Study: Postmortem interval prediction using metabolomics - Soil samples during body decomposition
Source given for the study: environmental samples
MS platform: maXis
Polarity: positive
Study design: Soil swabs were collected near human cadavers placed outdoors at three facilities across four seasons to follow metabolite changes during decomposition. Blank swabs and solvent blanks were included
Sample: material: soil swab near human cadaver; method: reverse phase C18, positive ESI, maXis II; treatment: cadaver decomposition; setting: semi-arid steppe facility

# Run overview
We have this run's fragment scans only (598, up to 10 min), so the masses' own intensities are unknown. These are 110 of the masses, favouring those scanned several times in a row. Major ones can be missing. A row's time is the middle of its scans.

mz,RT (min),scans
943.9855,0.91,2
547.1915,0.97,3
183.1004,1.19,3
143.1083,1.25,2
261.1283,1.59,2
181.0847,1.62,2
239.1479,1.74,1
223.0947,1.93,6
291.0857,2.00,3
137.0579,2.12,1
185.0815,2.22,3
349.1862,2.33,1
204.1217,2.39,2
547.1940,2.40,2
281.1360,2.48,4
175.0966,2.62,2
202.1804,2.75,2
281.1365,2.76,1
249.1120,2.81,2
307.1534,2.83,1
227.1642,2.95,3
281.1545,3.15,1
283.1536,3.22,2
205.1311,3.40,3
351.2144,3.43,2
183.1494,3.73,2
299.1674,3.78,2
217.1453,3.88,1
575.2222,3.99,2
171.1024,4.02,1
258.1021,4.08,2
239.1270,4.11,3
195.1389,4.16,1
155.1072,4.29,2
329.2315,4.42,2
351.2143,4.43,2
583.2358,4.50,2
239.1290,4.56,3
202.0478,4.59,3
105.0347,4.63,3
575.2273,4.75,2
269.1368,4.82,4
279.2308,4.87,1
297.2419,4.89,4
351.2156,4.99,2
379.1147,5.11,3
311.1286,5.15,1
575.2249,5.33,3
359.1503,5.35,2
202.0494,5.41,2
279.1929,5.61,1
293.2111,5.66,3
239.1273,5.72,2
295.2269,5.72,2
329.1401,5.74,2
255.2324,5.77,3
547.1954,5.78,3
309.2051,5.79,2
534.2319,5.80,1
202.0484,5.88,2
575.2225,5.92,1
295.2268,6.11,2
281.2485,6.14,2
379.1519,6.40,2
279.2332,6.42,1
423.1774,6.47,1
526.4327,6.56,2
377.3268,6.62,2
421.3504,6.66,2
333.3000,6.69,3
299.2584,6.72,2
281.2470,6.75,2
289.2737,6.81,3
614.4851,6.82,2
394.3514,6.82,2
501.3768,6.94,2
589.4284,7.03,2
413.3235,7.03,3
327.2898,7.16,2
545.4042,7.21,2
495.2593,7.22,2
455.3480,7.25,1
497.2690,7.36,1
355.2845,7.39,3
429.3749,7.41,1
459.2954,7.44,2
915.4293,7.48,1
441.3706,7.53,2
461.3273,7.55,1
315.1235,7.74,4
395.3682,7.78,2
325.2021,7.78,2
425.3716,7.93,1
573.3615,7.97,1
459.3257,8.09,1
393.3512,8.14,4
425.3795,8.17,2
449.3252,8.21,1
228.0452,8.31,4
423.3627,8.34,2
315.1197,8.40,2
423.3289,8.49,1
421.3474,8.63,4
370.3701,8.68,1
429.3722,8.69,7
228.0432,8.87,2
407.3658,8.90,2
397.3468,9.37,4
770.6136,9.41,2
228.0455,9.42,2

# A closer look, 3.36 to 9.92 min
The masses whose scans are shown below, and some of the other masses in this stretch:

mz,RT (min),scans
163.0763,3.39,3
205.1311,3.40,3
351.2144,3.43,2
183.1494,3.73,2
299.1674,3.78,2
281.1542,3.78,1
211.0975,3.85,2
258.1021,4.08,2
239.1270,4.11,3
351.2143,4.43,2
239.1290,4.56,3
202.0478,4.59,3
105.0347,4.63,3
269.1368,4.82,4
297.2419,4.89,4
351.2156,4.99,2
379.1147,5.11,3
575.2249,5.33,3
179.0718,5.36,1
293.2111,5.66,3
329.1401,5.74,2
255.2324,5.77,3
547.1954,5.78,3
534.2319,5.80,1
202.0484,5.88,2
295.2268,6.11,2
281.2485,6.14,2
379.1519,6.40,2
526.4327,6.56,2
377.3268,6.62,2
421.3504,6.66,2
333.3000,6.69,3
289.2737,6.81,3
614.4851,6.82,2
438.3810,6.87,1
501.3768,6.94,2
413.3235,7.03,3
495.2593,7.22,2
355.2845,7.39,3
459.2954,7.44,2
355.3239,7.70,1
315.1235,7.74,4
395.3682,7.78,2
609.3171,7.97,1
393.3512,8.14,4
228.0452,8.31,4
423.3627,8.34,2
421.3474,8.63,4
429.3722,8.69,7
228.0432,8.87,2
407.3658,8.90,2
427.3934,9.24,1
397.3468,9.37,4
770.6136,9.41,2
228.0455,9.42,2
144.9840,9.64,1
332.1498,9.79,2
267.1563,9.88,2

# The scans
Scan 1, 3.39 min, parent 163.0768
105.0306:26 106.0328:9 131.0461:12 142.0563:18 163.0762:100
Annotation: The ion is C10H11O2+. This scan alone may not settle the call.

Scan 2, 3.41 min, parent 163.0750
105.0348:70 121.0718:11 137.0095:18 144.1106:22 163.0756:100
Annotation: Ion formula probably C10H11O2+.
Ranked candidates for C10H10O2 [M+H]+:
- Benzoylacetone, CC(=O)CC(=O)c1ccccc1: 0.25
- Allyl benzoate, C=CCOC(=O)c1ccccc1: 0.08
- [6-(2-methoxyethenyl)cyclohexa-2,4-dien-1-ylidene]methanone, COC=CC1C=CC=CC1=C=O: 0.06
- none of these: 0.61

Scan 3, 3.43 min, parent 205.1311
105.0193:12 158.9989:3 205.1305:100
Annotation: Ion formula probably C10H18N2NaO+. This scan alone may not settle the call.

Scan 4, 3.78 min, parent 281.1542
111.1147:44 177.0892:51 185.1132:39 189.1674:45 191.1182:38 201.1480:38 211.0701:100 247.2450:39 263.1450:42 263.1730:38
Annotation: Losses from the precursor: H2O to 263.1450.

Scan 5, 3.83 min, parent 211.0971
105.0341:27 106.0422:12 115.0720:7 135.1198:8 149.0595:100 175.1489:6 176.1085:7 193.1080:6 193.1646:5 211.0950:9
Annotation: [M+H]+ of C11H14O4, probably 2-(2-Hydroxyethoxy)ethyl benzoate, O=C(OCCOCCO)c1ccccc1. Class: Benzene and substituted derivatives. This scan alone may not settle the call.
Ranked candidates for C11H14O4 [M+H]+:
- 2-(2-Hydroxyethoxy)ethyl benzoate, O=C(OCCOCCO)c1ccccc1: 0.77
- none of these: 0.23

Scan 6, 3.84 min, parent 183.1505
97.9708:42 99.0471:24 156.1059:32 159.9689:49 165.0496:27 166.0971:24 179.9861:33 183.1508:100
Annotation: Ion formula probably C10H19N2O+. This scan alone may not settle the call. Some main peaks are unassigned, so the spectrum may be mixed.

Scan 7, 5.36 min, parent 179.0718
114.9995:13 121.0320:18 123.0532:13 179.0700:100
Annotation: Ion formula probably C10H11O3+. Possibly formed in the source.

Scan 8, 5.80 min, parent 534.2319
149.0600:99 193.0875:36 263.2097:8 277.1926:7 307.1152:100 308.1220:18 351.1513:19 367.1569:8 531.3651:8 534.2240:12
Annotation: C27H36NO10+; most likely C27H32O10 as [M+NH4]+. No structure assigned.
Ranked candidates for C27H32O10 [M+NH4]+:
- O=C(CCCC(=O)OCCOCCOC(=O)c1ccccc1)OCCOCCOC(=O)c1ccccc1 (in silico): 0.20
- none of these: 0.80

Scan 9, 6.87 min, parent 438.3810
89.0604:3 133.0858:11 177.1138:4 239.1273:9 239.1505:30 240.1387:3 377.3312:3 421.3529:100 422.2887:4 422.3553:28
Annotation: Assigned ions: 421.3529 C23H49O6+, 239.1505 C10H23O6+. C23H52NO6+; most likely C23H48O6 as [M+NH4]+. No structure assigned. Class: Organooxygen compounds.
Ranked candidates for C23H48O6 [M+NH4]+:
- 2-[2-[2-[2-(2-tridecoxyethoxy)ethoxy]ethoxy]ethoxy]ethanol, CCCCCCCCCCCCCOCCOCCOCCOCCOCCO: 0.37
- CCCCCCCCCCC(C)COCCOCCOCCOCCOCCO (in silico): 0.03
- none of these: 0.60

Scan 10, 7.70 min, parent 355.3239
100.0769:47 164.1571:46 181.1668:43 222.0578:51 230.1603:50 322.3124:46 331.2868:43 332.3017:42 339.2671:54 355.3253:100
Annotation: Unassigned.

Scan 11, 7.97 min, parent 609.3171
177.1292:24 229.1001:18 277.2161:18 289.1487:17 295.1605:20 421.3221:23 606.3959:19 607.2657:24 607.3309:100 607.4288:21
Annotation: No annotation.

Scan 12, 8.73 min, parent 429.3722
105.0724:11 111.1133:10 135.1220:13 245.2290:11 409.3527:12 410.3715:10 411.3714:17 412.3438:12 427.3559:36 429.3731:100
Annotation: Ion formula probably C29H49O2+. This scan alone may not settle the call.

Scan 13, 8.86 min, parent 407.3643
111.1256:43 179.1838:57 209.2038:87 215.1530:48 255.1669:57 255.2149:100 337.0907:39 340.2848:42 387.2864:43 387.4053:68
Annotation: Ion formula probably C30H47+. This scan alone may not settle the call. Some main peaks are unassigned, so the spectrum may be mixed.

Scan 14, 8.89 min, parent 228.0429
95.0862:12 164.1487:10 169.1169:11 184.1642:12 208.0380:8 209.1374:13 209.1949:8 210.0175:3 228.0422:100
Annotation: Losses from the precursor: HF to 208.0380. Low-mass fragments fit 95.0862 C7H11+.

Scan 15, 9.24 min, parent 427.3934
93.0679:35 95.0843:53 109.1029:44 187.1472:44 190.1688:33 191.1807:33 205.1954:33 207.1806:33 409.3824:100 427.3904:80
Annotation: The ion is C30H51O+.

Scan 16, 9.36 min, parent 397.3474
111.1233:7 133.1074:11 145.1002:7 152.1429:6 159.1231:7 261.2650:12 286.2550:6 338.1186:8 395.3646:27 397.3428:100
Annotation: Ion formula probably C28H45O+. This scan alone may not settle the call.

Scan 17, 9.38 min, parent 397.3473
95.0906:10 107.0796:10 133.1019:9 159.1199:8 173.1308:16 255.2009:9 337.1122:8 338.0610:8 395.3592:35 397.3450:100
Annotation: Ion formula probably C28H45O+. This scan alone may not settle the call.

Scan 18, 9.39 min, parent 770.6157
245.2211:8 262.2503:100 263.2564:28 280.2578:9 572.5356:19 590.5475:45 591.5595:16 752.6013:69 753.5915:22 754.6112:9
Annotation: Losses from the precursor: NH3 to 753.5915, H2O to 752.6013. C44H84NO9+; most likely C44H83NO9 as [M+H]+. No structure assigned. This scan alone may not settle the call.

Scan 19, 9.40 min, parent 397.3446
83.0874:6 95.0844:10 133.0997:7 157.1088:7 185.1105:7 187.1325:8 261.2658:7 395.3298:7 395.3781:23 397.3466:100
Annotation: Ion formula probably C28H45O+. This scan alone may not settle the call.

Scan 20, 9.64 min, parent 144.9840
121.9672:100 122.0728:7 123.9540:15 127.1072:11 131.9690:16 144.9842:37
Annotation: Ion formula probably C5H2N2NaS+. This scan alone may not settle the call. Some main peaks are unassigned, so the spectrum may be mixed.

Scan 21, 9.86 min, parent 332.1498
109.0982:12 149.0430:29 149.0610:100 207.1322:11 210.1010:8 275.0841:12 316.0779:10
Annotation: The ion is C18H22NO5+. This scan alone may not settle the call.

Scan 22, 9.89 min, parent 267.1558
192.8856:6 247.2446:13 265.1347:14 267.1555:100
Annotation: Ion formula probably C15H23O4+. This scan alone may not settle the call.

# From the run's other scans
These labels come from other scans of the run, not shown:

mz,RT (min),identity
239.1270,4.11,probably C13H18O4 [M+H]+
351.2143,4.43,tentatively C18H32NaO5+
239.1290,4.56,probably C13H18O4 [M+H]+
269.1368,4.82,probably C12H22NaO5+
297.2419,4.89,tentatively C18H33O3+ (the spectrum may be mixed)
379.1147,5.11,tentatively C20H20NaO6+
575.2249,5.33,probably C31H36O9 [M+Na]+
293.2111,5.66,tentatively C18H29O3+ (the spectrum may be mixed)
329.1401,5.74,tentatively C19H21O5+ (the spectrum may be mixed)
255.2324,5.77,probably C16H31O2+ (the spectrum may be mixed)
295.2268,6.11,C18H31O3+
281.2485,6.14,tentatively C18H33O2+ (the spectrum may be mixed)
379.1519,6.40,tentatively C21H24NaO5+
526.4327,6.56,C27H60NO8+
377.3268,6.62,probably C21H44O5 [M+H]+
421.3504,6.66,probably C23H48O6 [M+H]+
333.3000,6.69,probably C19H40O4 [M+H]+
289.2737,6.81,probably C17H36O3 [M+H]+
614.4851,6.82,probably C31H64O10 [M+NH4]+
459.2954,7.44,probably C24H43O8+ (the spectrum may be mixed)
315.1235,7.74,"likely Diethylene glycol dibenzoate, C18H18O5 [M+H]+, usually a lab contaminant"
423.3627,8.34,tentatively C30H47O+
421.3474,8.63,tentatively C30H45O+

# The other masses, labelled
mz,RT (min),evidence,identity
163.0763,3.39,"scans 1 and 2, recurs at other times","probably C10H11O2+ (perhaps background, or a peak's tail)"
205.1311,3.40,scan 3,tentatively C10H18N2NaO+
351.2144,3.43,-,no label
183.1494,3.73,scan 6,tentatively C10H19N2O+ (the spectrum may be mixed)
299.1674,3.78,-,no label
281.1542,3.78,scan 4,no label
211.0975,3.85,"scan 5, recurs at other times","likely 2-(2-Hydroxyethoxy)ethyl benzoate, C11H14O4 [M+H]+, usually a lab contaminant (perhaps background, or a peak's tail)"
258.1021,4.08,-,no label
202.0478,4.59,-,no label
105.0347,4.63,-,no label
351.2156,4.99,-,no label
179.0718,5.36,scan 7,tentatively C10H11O3+
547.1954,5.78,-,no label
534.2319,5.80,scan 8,probably C27H32O10 [M+NH4]+
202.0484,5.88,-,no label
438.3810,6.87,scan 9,probably C23H48O6 [M+NH4]+
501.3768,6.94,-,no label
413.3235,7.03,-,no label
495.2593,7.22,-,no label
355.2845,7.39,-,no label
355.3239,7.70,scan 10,no label
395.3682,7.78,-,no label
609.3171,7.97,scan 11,no label
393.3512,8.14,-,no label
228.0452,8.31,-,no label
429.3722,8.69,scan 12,tentatively C29H49O2+
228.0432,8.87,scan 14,no label
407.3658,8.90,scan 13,tentatively C30H47+ (the spectrum may be mixed)
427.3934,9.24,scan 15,C30H51O+
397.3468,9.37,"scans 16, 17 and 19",tentatively C28H45O+
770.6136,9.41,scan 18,probably C44H83NO9 [M+H]+
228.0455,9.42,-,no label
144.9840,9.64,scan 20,tentatively C5H2N2NaS+ (the spectrum may be mixed)
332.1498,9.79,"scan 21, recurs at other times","probably C18H22NO5+ (perhaps background, or a peak's tail)"
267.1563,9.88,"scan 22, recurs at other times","tentatively C15H23O4+ (perhaps background, or a peak's tail)"